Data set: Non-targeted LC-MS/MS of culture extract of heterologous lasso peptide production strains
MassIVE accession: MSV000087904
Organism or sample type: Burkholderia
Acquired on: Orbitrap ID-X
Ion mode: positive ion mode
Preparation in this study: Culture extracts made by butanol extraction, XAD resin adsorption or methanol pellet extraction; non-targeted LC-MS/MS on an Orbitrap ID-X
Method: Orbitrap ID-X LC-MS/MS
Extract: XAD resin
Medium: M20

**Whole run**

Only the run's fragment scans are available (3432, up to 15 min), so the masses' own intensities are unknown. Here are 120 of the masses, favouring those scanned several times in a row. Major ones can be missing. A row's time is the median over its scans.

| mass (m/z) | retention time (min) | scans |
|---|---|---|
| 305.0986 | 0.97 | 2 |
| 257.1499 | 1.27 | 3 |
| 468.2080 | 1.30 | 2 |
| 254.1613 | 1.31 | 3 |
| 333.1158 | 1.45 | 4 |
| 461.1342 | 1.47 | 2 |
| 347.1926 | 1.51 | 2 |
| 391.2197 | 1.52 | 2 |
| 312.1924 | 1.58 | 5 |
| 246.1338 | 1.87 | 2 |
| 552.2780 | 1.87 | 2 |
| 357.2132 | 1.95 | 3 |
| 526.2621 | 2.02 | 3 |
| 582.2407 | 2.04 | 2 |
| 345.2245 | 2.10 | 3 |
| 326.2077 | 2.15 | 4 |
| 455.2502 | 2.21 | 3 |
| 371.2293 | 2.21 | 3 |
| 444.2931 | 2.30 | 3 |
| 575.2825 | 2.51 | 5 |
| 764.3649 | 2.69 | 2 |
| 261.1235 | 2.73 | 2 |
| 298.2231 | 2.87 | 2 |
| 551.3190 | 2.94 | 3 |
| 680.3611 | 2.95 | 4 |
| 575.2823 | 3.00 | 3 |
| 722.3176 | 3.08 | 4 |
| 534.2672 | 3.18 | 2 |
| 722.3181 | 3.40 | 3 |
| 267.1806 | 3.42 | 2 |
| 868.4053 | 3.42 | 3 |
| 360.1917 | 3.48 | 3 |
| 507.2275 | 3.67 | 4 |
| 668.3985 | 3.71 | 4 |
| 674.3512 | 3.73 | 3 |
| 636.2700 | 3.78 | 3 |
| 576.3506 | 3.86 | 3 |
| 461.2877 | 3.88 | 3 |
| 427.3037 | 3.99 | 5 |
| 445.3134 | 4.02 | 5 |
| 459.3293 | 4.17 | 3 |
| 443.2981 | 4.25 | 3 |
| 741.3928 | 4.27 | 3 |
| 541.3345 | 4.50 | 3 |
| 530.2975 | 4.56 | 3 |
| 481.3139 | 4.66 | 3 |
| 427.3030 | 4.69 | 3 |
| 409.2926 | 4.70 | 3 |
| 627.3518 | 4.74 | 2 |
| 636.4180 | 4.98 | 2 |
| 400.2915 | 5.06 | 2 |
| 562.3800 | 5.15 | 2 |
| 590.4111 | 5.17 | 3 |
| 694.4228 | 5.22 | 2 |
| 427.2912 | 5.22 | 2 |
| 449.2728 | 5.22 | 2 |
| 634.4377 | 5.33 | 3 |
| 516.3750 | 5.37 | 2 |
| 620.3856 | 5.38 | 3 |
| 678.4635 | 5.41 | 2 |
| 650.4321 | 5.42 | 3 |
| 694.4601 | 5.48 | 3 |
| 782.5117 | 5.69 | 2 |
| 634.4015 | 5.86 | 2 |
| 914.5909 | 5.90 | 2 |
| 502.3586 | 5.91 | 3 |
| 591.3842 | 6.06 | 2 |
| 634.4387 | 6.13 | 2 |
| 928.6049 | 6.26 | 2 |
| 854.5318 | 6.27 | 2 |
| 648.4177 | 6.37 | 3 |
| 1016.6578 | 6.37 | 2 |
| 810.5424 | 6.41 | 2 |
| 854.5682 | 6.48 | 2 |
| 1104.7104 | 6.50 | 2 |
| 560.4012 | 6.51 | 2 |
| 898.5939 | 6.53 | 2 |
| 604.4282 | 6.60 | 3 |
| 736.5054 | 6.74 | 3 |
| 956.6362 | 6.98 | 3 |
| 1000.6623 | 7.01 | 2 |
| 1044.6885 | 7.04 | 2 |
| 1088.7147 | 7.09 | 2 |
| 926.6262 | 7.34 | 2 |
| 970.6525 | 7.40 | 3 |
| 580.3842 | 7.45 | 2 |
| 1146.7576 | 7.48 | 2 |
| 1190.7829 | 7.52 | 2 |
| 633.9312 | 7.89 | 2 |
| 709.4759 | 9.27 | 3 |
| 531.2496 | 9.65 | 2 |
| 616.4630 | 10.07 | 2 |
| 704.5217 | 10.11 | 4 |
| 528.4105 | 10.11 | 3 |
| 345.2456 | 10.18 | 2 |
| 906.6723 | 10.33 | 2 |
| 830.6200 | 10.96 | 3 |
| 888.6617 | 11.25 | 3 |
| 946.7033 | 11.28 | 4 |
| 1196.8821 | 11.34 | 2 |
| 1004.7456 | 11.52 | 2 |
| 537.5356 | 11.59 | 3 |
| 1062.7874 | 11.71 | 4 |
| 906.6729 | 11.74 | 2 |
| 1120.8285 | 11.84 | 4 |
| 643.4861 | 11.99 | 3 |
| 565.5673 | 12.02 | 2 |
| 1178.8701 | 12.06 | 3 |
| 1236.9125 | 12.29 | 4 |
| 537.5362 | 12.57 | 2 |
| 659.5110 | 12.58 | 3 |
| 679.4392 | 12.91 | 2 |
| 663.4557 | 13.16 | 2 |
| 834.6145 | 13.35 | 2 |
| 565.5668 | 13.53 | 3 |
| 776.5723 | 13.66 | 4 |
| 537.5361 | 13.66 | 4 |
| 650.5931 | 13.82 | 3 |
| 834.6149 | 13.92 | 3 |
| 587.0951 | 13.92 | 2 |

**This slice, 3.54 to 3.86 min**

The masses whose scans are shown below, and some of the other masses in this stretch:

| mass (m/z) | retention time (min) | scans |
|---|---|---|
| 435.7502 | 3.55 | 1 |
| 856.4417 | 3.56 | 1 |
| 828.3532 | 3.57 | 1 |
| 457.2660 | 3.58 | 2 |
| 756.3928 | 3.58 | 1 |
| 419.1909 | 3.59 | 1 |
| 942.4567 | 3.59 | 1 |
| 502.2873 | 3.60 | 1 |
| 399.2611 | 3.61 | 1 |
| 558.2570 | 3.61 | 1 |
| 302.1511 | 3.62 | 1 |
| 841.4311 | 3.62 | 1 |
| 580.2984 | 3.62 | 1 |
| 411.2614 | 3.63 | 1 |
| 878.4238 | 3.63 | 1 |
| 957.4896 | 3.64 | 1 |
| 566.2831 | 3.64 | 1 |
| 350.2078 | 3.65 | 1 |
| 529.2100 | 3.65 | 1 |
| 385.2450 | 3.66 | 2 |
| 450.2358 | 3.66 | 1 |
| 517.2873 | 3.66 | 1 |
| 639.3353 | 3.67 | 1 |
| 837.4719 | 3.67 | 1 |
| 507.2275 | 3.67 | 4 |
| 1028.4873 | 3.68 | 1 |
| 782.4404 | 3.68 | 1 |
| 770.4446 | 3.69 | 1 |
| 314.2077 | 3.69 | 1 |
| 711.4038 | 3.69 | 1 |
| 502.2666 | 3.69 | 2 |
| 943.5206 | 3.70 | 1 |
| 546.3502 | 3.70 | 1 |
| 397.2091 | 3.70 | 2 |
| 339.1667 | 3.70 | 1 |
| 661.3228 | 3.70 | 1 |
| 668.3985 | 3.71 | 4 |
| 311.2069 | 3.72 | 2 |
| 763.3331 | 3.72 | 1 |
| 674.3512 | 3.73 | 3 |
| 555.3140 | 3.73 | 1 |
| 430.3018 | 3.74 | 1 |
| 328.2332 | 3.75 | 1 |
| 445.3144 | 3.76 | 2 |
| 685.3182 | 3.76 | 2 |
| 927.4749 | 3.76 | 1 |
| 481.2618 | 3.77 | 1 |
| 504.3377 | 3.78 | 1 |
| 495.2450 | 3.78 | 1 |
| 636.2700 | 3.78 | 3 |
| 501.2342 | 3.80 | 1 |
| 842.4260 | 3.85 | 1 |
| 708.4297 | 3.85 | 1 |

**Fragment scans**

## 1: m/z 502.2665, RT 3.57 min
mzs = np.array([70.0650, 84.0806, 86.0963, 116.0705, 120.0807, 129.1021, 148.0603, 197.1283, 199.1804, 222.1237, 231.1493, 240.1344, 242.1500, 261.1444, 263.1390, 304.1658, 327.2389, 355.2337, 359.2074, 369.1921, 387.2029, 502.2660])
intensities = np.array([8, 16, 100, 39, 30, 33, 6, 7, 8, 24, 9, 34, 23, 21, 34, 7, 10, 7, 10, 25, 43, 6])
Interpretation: Ion C25H36N5O6+, likely [M+H]+ of C25H35N5O6; structure open.
Peak formulas, by exact mass:
70.0650 = C4H8N+
84.0806 = C5H10N+
86.0963 = C5H12N+
116.0705 = C5H10NO2+
120.0807 = C8H10N+
129.1021 = C6H13N2O+
148.0603 = C5H10NO4+
197.1283 = C10H17N2O2+
199.1804 = C11H23N2O+
222.1237 = C11H16N3O2+
231.1493 = C14H19N2O+
240.1344 = C11H18N3O3+
242.1500 = C11H20N3O3+
261.1444 = C11H21N2O5+
263.1390 = C14H19N2O3+
304.1658 = C16H22N3O3+ loss of C9H14N2O3
327.2389 = C16H31N4O3+ loss of C9H5NO3
355.2337 = C17H31N4O4+ loss of C8H5NO2
359.2074 = C19H27N4O3+ loss of C6H9NO3
369.1921 = C20H25N4O3+ loss of C5H11NO3
387.2029 = C20H27N4O4+ loss of C5H9NO2
502.2660 = precursor
Structure candidates for C25H35N5O6 [M+H]+, most likely first:
NCCCCC(NC(=O)C1CCC(=O)N1)C(=O)NC(Cc1ccccc1)C(=O)N1CCCC1C(=O)O (in silico): 0.20
not listed: 0.80

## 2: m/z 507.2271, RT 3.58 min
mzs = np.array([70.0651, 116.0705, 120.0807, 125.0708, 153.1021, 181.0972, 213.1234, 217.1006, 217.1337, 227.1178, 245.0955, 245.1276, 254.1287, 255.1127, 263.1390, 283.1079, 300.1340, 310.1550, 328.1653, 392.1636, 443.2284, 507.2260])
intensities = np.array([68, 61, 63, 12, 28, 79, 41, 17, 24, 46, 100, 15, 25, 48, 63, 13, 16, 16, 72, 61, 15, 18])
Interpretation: Ion C24H35N4O6S+, likely [M+H]+ of C24H34N4O6S; structure open. Likely class: Polypeptides.
Peak formulas, by exact mass:
70.0651 = C4H8N+
116.0705 = C5H10NO2+
120.0807 = C8H10N+
125.0708 = C6H9N2O+
153.1021 = C8H13N2O+
181.0972 = C9H13N2O2+
213.1234 = C10H17N2O3+
217.1337 = C13H17N2O+
245.1276 = C14H17N2O2+
254.1287 = C15H16N3O+
263.1390 = C14H19N2O3+
300.1340 = C16H18N3O3+
310.1550 = C18H20N3O2+ loss of C6H15NO4S
328.1653 = C18H22N3O3+ loss of C6H13NO3S
392.1636 = C19H26N3O4S+ loss of C5H9NO2
443.2284 = C23H31N4O5+ loss of CH4OS
507.2260 = precursor
Structure candidates for C24H34N4O6S [M+H]+, most likely first:
CS(=O)CCC(N)C(=O)N1CCCC1C(=O)NC(Cc1ccccc1)C(=O)N1CCCC1C(=O)O (in silico): 0.11
not listed: 0.89

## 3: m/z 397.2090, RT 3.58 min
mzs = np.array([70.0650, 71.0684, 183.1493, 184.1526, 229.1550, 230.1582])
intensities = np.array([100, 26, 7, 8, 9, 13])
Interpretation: Ion C18H29N4O6+, likely [M+H]+ of C18H28N4O6; structure open. Likely class: Polypeptides.
Peak formulas, by exact mass:
70.0650 = C4H8N+
183.1493 = C10H19N2O+
229.1550 = C11H21N2O3+ loss of C7H8N2O3
Structure candidates for C18H28N4O6 [M+H]+, most likely first:
CCC(C)C(NC(=O)C1CCCN1C(=O)CNC(=O)C1CCC(=O)N1)C(=O)O (in silico): 0.10
CC(C)CC(NC(=O)C1CCCN1C(=O)CNC(=O)C1CCC(=O)N1)C(=O)O (in silico): 0.04
not listed: 0.86

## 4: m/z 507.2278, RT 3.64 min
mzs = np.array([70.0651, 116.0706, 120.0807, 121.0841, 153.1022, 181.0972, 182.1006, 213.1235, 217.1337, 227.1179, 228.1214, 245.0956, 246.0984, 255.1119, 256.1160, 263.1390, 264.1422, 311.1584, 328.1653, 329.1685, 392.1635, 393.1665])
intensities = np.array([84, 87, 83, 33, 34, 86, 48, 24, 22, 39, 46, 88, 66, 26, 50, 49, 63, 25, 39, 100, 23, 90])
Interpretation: Ion C24H35N4O6S+, likely [M+H]+ of C24H34N4O6S; structure open. A better scan would help confirm this.
Peak formulas, by exact mass:
70.0651 = C4H8N+
116.0706 = C5H10NO2+
120.0807 = C8H10N+
153.1022 = C8H13N2O+
181.0972 = C9H13N2O2+
213.1235 = C10H17N2O3+
217.1337 = C13H17N2O+
228.1214 = C9H16N4O3+•
256.1160 = C16H18NS+
263.1390 = C14H19N2O3+
264.1422 = C15H22NOS+
311.1584 = C19H23N2S+ loss of C5H12N2O6
328.1653 = C18H22N3O3+ loss of C6H13NO3S
329.1685 = C19H25N2OS+ loss of C5H10N2O5
392.1635 = C19H26N3O4S+ loss of C5H9NO2
393.1665 = C22H23N3O4+•

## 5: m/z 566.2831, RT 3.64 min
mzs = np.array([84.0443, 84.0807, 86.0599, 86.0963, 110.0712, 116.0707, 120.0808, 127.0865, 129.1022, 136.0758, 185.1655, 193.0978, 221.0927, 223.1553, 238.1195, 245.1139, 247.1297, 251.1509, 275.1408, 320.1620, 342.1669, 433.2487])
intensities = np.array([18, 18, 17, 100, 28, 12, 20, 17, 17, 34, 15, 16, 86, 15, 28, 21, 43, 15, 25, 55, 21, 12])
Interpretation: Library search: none. Ranked ion formulas (unconfirmed): C26H40N5O9+, score 0.09. Low-mass fragments fit 136.0758 C8H10NO+, 129.1022 C6H13N2O+, 127.0865 C6H11N2O+, 120.0808 C8H10N+, 116.0707 C5H10NO2+, 110.0712 C5H8N3+, 86.0963 C5H12N+, 86.0599 C4H8NO+, 84.0807 C5H10N+, 84.0443 C4H6NO+.

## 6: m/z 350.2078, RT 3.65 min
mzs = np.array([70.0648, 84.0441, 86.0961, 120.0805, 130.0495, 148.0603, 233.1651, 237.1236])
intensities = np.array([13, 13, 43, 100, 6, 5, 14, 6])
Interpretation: Tentatively Phe-Ile-Ala, CCC(C)C(NC(=O)C(N)Cc1ccccc1)C(=O)NC(C)C(=O)O or a related isomer (C18H27N3O4, [M+H]+).
Peak formulas, by exact mass:
70.0648 = C4H8N+
84.0441 = C4H6NO+
86.0961 = C5H12N+
120.0805 = C8H10N+
130.0495 = C5H8NO3+
148.0603 = C5H10NO4+
233.1651 = C14H21N2O+ loss of C4H7NO3
237.1236 = C12H17N2O3+ loss of C6H11NO
Structure candidates for C18H27N3O4 [M+H]+, most likely first:
Phe-Ile-Ala, CCC(C)C(NC(=O)C(N)Cc1ccccc1)C(=O)NC(C)C(=O)O: 0.06
Leu-Phe-Ala, CC(C)CC(N)C(=O)NC(Cc1ccccc1)C(=O)NC(C)C(=O)O: 0.06
Ile-Phe-Ala, CCC(C)C(N)C(=O)NC(Cc1ccccc1)C(=O)NC(C)C(=O)O: 0.04
Phe-Ala-Ile, CCC(C)C(NC(=O)C(C)NC(=O)C(N)Cc1ccccc1)C(=O)O: 0.03
not listed: 0.81

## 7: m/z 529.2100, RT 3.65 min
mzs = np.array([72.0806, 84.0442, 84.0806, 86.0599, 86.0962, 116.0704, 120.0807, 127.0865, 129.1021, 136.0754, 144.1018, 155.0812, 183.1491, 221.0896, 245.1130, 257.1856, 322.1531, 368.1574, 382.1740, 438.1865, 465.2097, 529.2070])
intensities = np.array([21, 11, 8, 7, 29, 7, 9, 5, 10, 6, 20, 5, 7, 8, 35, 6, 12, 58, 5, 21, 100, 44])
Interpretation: Elutes with scan 2, and together they fit one molecule, C24H34N4O6S, as [M+H]+ there and [M+Na]+ here. So this ion is probably C24H34N4NaO6S+.
Peak formulas, by exact mass:
72.0806 = C4H10N+
84.0442 = C4H6NO+
84.0806 = C5H10N+
86.0599 = C4H8NO+
86.0962 = C5H12N+
116.0704 = C5H10NO2+
120.0807 = C8H10N+
127.0865 = C6H11N2O+
129.1021 = C6H13N2O+
136.0754 = C8H10NO+
144.1018 = C7H14NO2+
155.0812 = C7H11N2O2+
183.1491 = C10H19N2O+
221.0896 = C9H14N2NaO3+
245.1130 = C10H17N2O5+
257.1856 = C13H25N2O3+
322.1531 = C17H21N3NaO2+
368.1574 = C18H23N3NaO4+ loss of C6H11NO2S
382.1740 = C19H25N3NaO4+ loss of C5H9NO2S
465.2097 = C23H30N4NaO5+ loss of CH4OS
529.2070 = precursor

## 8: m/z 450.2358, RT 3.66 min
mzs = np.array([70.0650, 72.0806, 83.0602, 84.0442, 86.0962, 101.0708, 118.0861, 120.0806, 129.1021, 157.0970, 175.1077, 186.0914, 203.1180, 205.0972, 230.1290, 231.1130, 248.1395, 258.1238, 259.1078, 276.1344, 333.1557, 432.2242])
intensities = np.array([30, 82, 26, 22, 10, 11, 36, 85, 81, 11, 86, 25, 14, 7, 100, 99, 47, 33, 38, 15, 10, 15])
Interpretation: Ion C21H32N5O6+, likely [M+H]+ of C21H31N5O6; structure open. Likely class: Polypeptides.
Peak formulas, by exact mass:
70.0650 = C4H8N+
72.0806 = C4H10N+
83.0602 = C4H7N2+
84.0442 = C4H6NO+
86.0962 = C5H12N+
101.0708 = C4H9N2O+
118.0861 = C5H12NO2+
120.0806 = C8H10N+
129.1021 = C6H13N2O+
157.0970 = C7H13N2O2+
175.1077 = C7H15N2O3+
186.0914 = C12H12NO+
203.1180 = C12H15N2O+
205.0972 = C11H13N2O2+
230.1290 = C13H16N3O+
231.1130 = C13H15N2O2+
248.1395 = C13H18N3O2+
258.1238 = C14H16N3O2+ loss of C7H16N2O4
259.1078 = C14H15N2O3+ loss of C7H17N3O3
276.1344 = C14H18N3O3+ loss of C7H14N2O3
333.1557 = C16H21N4O4+ loss of C5H11NO2
432.2242 = C21H30N5O5+ loss of H2O
Structure candidates for C21H31N5O6 [M+H]+, most likely first:
CC(C)C(NC(=O)CNC(=O)C(Cc1ccccc1)NC(=O)C(N)CCC(N)=O)C(=O)O (in silico): 0.25
not listed: 0.75

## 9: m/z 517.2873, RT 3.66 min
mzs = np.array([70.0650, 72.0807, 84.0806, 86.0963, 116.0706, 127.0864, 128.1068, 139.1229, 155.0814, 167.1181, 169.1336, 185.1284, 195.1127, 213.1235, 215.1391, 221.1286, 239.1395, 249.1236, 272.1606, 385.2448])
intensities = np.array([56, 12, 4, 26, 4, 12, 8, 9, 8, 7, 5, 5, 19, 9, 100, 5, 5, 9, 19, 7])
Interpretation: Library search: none. Ranked ion formulas (unconfirmed): C23H41N4O9+, score 0.10. Low-mass fragments fit 167.1181 C9H15N2O+, 155.0814 C7H11N2O2+, 139.1229 C8H15N2+, 128.1068 C7H14NO+, 127.0864 C6H11N2O+, 86.0963 C5H12N+, 72.0807 C4H10N+, 70.0650 C4H8N+.

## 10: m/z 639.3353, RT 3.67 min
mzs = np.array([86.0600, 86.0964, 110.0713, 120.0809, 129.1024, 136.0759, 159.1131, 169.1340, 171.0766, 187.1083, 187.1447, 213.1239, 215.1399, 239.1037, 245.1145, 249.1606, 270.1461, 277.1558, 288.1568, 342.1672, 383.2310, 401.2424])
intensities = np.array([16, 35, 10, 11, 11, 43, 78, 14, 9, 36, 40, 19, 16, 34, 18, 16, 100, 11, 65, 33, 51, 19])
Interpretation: Ion C29H47N6O10+, likely [M+H]+ of C29H46N6O10; structure open. Likely class: Polypeptides.
Peak formulas, by exact mass:
86.0600 = C4H8NO+
86.0964 = C5H12N+
110.0713 = C5H8N3+
120.0809 = C8H10N+
129.1024 = C6H13N2O+
136.0759 = C8H10NO+
159.1131 = C7H15N2O2+
169.1340 = C9H17N2O+
171.0766 = C7H11N2O3+
187.1083 = C8H15N2O3+
187.1447 = C9H19N2O2+
213.1239 = C10H17N2O3+
215.1399 = C10H19N2O3+
245.1145 = C11H13N6O+
249.1606 = C14H21N2O2+
277.1558 = C15H21N2O3+
401.2424 = C23H33N2O4+

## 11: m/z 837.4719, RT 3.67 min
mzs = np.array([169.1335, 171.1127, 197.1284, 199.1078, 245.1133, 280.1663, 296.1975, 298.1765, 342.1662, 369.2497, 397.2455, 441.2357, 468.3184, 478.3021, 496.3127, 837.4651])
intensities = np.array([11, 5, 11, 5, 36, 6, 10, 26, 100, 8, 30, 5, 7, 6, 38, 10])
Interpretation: Ion formula probably C39H65N8O12+. Likely class: Polypeptides.
Peak formulas, by exact mass:
169.1335 = C9H17N2O+
171.1127 = C8H15N2O2+
197.1284 = C10H17N2O2+
199.1078 = C9H15N2O3+
280.1663 = C14H22N3O3+
296.1975 = C15H26N3O3+
837.4651 = precursor
Structure candidates for C39H64N8O12 [M+H]+, most likely first:
CCC(C)C(N)C(=O)NC(CC(C)C)C(=O)N1CCCC1C(=O)NC(C(=O)NC(C)C(=O)N1CCCC1C(=O)N1CCCC1C(=O)NC(CCC(=O)O)C(=O)O)C(C)O: 0.19
not listed: 0.81

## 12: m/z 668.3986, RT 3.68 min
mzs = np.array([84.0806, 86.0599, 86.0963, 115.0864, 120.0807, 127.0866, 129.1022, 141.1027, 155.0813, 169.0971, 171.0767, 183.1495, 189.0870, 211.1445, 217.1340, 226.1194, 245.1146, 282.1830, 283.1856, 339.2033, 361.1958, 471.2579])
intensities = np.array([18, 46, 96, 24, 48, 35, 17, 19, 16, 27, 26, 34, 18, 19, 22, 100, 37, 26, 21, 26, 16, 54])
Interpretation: Tentatively CCC(C)C(N)C(=O)N1CCCC1C(=O)N1CCCC1C(=O)NC(CC(C)C)C(=O)NC(C(=O)NC(CCC(N)=O)C(=O)O)C(C)O or a related isomer (C31H53N7O9, [M+H]+). Likely class: Polypeptides. A better scan would help confirm this.
Peak formulas, by exact mass:
84.0806 = C5H10N+
86.0599 = C4H8NO+
86.0963 = C5H12N+
115.0864 = C5H11N2O+
120.0807 = C8H10N+
127.0866 = C6H11N2O+
129.1022 = C6H13N2O+
141.1027 = C7H13N2O+
155.0813 = C7H11N2O2+
169.0971 = C8H13N2O2+
171.0767 = C7H11N2O3+
183.1495 = C10H19N2O+
189.0870 = C7H13N2O4+
211.1445 = C11H19N2O2+
217.1340 = C13H17N2O+
226.1194 = C10H16N3O3+
245.1146 = C11H13N6O+
283.1856 = C11H27N2O6+
339.2033 = C16H27N4O4+
Structure candidates for C31H53N7O9 [M+H]+, most likely first:
CCC(C)C(N)C(=O)N1CCCC1C(=O)N1CCCC1C(=O)NC(CC(C)C)C(=O)NC(C(=O)NC(CCC(N)=O)C(=O)O)C(C)O: 0.19
not listed: 0.81

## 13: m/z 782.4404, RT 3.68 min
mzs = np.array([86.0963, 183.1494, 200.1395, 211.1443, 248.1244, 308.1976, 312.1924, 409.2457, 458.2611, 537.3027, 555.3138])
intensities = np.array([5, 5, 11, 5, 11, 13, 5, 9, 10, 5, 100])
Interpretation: Ion C35H60N9O11+, likely [M+H]+ of C35H59N9O11; structure open. Likely class: Polypeptides.
Peak formulas, by exact mass:
86.0963 = C5H12N+
183.1494 = C10H19N2O+
200.1395 = C9H18N3O2+
211.1443 = C11H19N2O2+
308.1976 = C16H26N3O3+
Structure candidates for C35H59N9O11 [M+H]+, most likely first:
CCC(C)C(NC(=O)C(N)CC(N)=O)C(=O)N1CCCC1C(=O)N1CCCC1C(=O)NC(CC(C)C)C(=O)NC(C(=O)NC(CCC(N)=O)C(=O)O)C(C)O: 0.43
not listed: 0.57

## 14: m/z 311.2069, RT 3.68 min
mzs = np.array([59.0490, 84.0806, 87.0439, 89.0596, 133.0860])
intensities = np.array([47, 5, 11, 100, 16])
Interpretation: Ion C14H31O7+, likely [M+H]+ of C14H30O7; structure open. Likely class: Organooxygen compounds.
Peak formulas, by exact mass:
59.0490 = C3H7O+
87.0439 = C4H7O2+
89.0596 = C4H9O2+
Structure candidates for C14H30O7 [M+H]+, most likely first:
CC(O)COC(C)COCCOCCOCCOCCO (in silico): 0.08
CC(CO)OCC(C)OCCOCCOCCOCCO (in silico): 0.07
CC(O)COCCOCCOCCOCCOCC(C)O (in silico): 0.03
not listed: 0.82

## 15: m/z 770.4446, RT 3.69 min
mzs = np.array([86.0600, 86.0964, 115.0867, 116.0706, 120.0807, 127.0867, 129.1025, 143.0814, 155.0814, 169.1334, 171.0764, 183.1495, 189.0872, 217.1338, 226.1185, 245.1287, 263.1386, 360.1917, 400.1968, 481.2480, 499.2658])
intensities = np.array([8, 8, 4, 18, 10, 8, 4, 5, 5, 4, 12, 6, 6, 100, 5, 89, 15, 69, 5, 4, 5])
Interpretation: Ion formula probably C39H60N7O9+.
Peak formulas, by exact mass:
86.0600 = C4H8NO+
86.0964 = C5H12N+
115.0867 = C5H11N2O+
116.0706 = C5H10NO2+
120.0807 = C8H10N+
127.0867 = C6H11N2O+
129.1025 = C6H13N2O+
143.0814 = C6H11N2O2+
155.0814 = C7H11N2O2+
169.1334 = C9H17N2O+
171.0764 = C7H11N2O3+
183.1495 = C10H19N2O+
189.0872 = C7H13N2O4+
217.1338 = C13H17N2O+
226.1185 = C10H16N3O3+
245.1287 = C14H17N2O2+
263.1386 = C14H19N2O3+

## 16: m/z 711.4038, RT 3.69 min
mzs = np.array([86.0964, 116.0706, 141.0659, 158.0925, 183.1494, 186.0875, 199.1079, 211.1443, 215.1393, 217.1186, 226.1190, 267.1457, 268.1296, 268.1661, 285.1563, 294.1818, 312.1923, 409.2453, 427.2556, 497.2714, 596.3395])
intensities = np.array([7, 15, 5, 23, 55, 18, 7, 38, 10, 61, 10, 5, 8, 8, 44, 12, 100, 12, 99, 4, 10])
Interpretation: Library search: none. No confident formula. Low-mass fragments fit 158.0925 C6H12N3O2+, 116.0706 C5H10NO2+, 86.0964 C5H12N+.

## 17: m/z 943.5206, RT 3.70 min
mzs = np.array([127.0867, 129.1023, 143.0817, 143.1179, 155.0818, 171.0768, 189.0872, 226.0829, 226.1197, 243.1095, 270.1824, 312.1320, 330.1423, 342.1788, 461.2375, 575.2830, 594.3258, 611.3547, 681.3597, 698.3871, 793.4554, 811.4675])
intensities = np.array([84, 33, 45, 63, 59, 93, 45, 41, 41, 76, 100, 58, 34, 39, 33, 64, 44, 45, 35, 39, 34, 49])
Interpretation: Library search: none. No confident formula. Low-mass fragments fit 155.0818 C7H11N2O2+, 143.1179 C7H15N2O+, 143.0817 C6H11N2O2+, 129.1023 C6H13N2O+, 127.0867 C6H11N2O+.

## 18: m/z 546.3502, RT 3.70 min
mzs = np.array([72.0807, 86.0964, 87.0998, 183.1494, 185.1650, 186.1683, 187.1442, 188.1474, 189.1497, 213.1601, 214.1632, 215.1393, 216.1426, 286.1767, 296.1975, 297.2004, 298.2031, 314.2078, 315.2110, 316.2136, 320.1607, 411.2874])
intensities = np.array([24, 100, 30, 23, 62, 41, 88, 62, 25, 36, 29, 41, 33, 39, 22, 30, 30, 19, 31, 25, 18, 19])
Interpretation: Ion formula probably C25H48N5O8+.
Peak formulas, by exact mass:
72.0807 = C4H10N+
86.0964 = C5H12N+
183.1494 = C10H19N2O+
185.1650 = C10H21N2O+
187.1442 = C9H19N2O2+
213.1601 = C11H21N2O2+
215.1393 = C10H19N2O3+
286.1767 = C13H24N3O4+
296.1975 = C15H26N3O3+
298.2031 = C17H24N5+
314.2078 = C15H28N3O4+
Structure candidates for C25H47N5O8 [M+H]+, most likely first:
CCC(C)C(NC(=O)C(N)C(C)O)C(=O)NC(C(=O)NC(C(=O)NC(CC(C)C)C(=O)O)C(C)O)C(C)C: 0.08
CCC(C)C(NC(=O)C(NC(=O)C(NC(=O)C(N)CC(C)C)C(C)C)C(C)O)C(=O)NC(C(=O)O)C(C)O (in silico): 0.03
not listed: 0.89

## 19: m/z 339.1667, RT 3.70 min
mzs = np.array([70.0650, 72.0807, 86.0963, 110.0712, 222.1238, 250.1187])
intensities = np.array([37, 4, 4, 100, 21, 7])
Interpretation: Ion C15H23N4O5+, likely [M+H]+ of C15H22N4O5; structure open. Likely class: Carboxylic acids and derivatives.
Peak formulas, by exact mass:
70.0650 = C4H8N+
72.0807 = C4H10N+
86.0963 = C5H12N+
110.0712 = C5H8N3+
222.1238 = C11H16N3O2+ loss of C4H7NO3
250.1187 = C12H16N3O3+ loss of C3H7NO2

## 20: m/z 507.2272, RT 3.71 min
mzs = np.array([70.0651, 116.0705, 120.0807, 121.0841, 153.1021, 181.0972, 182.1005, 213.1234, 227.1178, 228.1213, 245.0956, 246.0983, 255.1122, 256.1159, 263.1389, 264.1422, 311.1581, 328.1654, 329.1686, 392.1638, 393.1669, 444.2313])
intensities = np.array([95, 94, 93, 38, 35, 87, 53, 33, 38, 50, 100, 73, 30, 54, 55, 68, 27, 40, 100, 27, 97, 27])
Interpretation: Ion C24H35N4O6S+, likely [M+H]+ of C24H34N4O6S; structure open. Likely class: Polypeptides. A better scan would help confirm this.
Peak formulas, by exact mass:
70.0651 = C4H8N+
116.0705 = C5H10NO2+
120.0807 = C8H10N+
153.1021 = C8H13N2O+
181.0972 = C9H13N2O2+
182.1005 = C10H16NS+
213.1234 = C10H17N2O3+
228.1213 = C9H16N4O3+•
246.0983 = C10H16NO6+
256.1159 = C16H18NS+
263.1389 = C14H19N2O3+
264.1422 = C15H22NOS+
311.1581 = C19H23N2S+ loss of C5H12N2O6
328.1654 = C18H22N3O3+ loss of C6H13NO3S
329.1686 = C19H25N2OS+ loss of C5H10N2O5
392.1638 = C19H26N3O4S+ loss of C5H9NO2
393.1669 = C22H23N3O4+•

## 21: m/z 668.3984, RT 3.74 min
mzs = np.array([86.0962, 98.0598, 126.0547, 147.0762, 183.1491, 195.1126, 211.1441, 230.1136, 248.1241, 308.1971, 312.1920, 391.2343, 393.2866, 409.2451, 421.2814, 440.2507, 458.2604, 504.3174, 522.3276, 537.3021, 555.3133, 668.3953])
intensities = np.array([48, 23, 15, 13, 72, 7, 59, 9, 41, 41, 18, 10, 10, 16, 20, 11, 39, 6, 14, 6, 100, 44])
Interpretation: Tentatively CCC(C)C(N)C(=O)N1CCCC1C(=O)N1CCCC1C(=O)NC(CC(C)C)C(=O)NC(C(=O)NC(CCC(N)=O)C(=O)O)C(C)O or a related isomer (C31H53N7O9, [M+H]+). Likely class: Polypeptides.
Peak formulas, by exact mass:
86.0962 = C5H12N+
98.0598 = C5H8NO+
126.0547 = C6H8NO2+
147.0762 = C5H11N2O3+
183.1491 = C10H19N2O+
195.1126 = C10H15N2O2+
211.1441 = C11H19N2O2+
230.1136 = C9H16N3O4+
248.1241 = C9H18N3O5+
308.1971 = C16H26N3O3+
393.2866 = C21H37N4O3+
409.2451 = C20H33N4O5+
440.2507 = C20H34N5O6+
458.2604 = C20H36N5O7+
522.3276 = C26H44N5O6+ loss of C5H10N2O3
537.3021 = C25H41N6O7+ loss of C6H13NO2
555.3133 = C25H43N6O8+ loss of C6H11NO
668.3953 = precursor
Structure candidates for C31H53N7O9 [M+H]+, most likely first:
CCC(C)C(N)C(=O)N1CCCC1C(=O)N1CCCC1C(=O)NC(CC(C)C)C(=O)NC(C(=O)NC(CCC(N)=O)C(=O)O)C(C)O: 0.24
not listed: 0.76

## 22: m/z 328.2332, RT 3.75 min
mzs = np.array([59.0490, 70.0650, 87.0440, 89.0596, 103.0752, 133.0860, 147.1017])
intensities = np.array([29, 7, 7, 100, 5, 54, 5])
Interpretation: Elutes with scan 14, and together they fit one molecule, C14H30O7, as [M+H]+ there and [M+NH4]+ here. Tentatively COCCOCCOCCOCCOCCOCCOC (C14H30O7, [M+NH4]+). Likely class: Organooxygen compounds.
Peak formulas, by exact mass:
59.0490 = C3H7O+
87.0440 = C4H7O2+
89.0596 = C4H9O2+
103.0752 = C5H11O2+
147.1017 = C7H15O3+
Structure candidates for C14H30O7 [M+NH4]+, most likely first:
COCCOCCOCCOCCOCCOCCOC: 0.59
not listed: 0.41

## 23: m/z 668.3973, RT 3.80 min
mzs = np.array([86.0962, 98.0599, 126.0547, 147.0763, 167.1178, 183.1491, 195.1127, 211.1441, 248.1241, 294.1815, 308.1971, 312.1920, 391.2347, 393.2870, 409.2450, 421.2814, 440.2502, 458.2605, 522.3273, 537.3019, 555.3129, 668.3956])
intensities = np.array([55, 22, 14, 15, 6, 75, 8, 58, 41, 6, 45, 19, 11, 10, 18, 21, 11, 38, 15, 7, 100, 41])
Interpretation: Tentatively CCC(C)C(N)C(=O)N1CCCC1C(=O)N1CCCC1C(=O)NC(CC(C)C)C(=O)NC(C(=O)NC(CCC(N)=O)C(=O)O)C(C)O or a related isomer (C31H53N7O9, [M+H]+). Likely class: Polypeptides.
Peak formulas, by exact mass:
86.0962 = C5H12N+
98.0599 = C5H8NO+
126.0547 = C6H8NO2+
147.0763 = C5H11N2O3+
167.1178 = C9H15N2O+
183.1491 = C10H19N2O+
195.1127 = C10H15N2O2+
211.1441 = C11H19N2O2+
248.1241 = C9H18N3O5+
294.1815 = C15H24N3O3+
308.1971 = C16H26N3O3+
391.2347 = C20H31N4O4+
393.2870 = C21H37N4O3+
440.2502 = C20H34N5O6+
458.2605 = C20H36N5O7+
522.3273 = C26H44N5O6+ loss of C5H10N2O3
537.3019 = C25H41N6O7+ loss of C6H13NO2
555.3129 = C25H43N6O8+ loss of C6H11NO
668.3956 = precursor
Structure candidates for C31H53N7O9 [M+H]+, most likely first:
CCC(C)C(N)C(=O)N1CCCC1C(=O)N1CCCC1C(=O)NC(CC(C)C)C(=O)NC(C(=O)NC(CCC(N)=O)C(=O)O)C(C)O: 0.24
not listed: 0.76

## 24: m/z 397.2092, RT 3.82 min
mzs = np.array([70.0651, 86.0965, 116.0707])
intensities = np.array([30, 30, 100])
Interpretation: Ion C18H29N4O6+, likely [M+H]+ of C18H28N4O6; structure open. Likely class: Polypeptides.
Peak formulas, by exact mass:
70.0651 = C4H8N+
86.0965 = C5H12N+
116.0707 = C5H10NO2+
Structure candidates for C18H28N4O6 [M+H]+, most likely first:
CC(C)CC(NC(=O)CNC(=O)C1CCC(=O)N1)C(=O)N1CCCC1C(=O)O (in silico): 0.14
CCC(C)C(NC(=O)CNC(=O)C1CCC(=O)N1)C(=O)N1CCCC1C(=O)O (in silico): 0.06
not listed: 0.80

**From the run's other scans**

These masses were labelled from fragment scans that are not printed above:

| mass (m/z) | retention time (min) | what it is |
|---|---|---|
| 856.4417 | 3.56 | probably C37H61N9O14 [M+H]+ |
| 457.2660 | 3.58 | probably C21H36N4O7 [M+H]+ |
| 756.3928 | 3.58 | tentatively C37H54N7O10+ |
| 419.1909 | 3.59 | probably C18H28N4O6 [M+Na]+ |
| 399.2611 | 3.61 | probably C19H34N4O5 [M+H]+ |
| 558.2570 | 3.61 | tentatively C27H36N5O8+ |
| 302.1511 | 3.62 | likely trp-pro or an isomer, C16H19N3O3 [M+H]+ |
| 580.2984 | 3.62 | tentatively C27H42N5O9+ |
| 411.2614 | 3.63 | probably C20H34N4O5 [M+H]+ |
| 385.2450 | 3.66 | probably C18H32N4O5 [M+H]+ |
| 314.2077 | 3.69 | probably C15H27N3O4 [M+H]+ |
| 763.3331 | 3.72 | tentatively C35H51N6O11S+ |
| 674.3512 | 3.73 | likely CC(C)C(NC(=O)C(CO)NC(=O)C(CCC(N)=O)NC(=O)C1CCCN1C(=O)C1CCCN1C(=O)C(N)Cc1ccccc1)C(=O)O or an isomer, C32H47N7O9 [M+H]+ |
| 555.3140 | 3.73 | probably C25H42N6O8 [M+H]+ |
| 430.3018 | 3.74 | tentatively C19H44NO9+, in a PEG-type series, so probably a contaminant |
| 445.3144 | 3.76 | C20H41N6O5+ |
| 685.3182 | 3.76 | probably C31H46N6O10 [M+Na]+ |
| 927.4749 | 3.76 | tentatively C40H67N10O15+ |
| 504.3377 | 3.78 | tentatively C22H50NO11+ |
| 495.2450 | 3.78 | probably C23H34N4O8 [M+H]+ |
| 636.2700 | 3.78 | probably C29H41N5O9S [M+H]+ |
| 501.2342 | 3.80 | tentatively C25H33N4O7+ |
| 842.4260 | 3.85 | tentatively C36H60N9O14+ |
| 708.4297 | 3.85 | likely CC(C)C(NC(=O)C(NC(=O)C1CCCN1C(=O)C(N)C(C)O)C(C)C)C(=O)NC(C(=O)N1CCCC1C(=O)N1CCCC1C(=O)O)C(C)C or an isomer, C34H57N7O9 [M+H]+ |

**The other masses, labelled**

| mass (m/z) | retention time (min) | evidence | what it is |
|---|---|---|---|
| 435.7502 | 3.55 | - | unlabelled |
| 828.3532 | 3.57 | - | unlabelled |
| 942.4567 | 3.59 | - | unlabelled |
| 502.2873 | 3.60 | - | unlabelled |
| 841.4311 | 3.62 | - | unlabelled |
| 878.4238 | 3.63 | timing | probably [M+Na]+ of the molecule that gives 856.4417 (C37H61N9O14) |
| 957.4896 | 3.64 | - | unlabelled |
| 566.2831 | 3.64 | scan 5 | unlabelled |
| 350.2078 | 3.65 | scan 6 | tentatively Phe-Ile-Ala or an isomer, C18H27N3O4 [M+H]+ |
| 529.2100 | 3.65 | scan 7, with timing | probably [M+Na]+ of the molecule that gives 507.2275 (C24H34N4O6S) |
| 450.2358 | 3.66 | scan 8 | probably C21H31N5O6 [M+H]+ |
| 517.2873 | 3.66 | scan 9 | unlabelled |
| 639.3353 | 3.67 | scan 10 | probably C29H46N6O10 [M+H]+ |
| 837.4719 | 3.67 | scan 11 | tentatively C39H65N8O12+ |
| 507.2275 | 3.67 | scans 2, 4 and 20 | probably C24H34N4O6S [M+H]+ |
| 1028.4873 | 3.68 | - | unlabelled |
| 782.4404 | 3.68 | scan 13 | probably C35H59N9O11 [M+H]+ |
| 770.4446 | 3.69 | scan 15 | tentatively C39H60N7O9+ |
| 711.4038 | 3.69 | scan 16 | unlabelled |
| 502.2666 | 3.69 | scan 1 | probably C25H35N5O6 [M+H]+ |
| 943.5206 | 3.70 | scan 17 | unlabelled |
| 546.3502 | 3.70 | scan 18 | tentatively C25H48N5O8+ |
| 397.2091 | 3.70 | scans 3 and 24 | probably C18H28N4O6 [M+H]+ |
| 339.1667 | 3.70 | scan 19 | probably C15H22N4O5 [M+H]+ |
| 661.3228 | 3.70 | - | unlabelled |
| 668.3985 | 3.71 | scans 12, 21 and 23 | tentatively CCC(C)C(N)C(=O)N1CCCC1C(=O)N1CCCC1C(=O)NC(CC(C)C)C(=O)NC(C(=O)NC(CCC(N)=O)C(=O)O)C(C)O or an isomer, C31H53N7O9 [M+H]+ |
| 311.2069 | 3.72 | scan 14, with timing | probably [M+H]+ of the molecule that gives 328.2332 (tentatively COCCOCCOCCOCCOCCOCCOC), usually a lab contaminant |
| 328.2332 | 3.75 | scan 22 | tentatively COCCOCCOCCOCCOCCOCCOC, C14H30O7 [M+NH4]+, usually a lab contaminant |
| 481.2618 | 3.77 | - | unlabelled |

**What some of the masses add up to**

- At 3.56 min, 2 masses probably come from one molecule, C37H61N9O14: 856.4417 [M+H]+ and 878.4238 [M+Na]+.
- At 3.67 min, 2 masses probably come from one molecule, C24H34N4O6S: 507.2275 [M+H]+ and 529.2100 [M+Na]+.
- At 3.75 min, 2 masses probably come from one molecule, tentatively COCCOCCOCCOCCOCCOCCOC (C14H30O7), usually a lab contaminant: 328.2332 [M+NH4]+ and 311.2069 [M+H]+.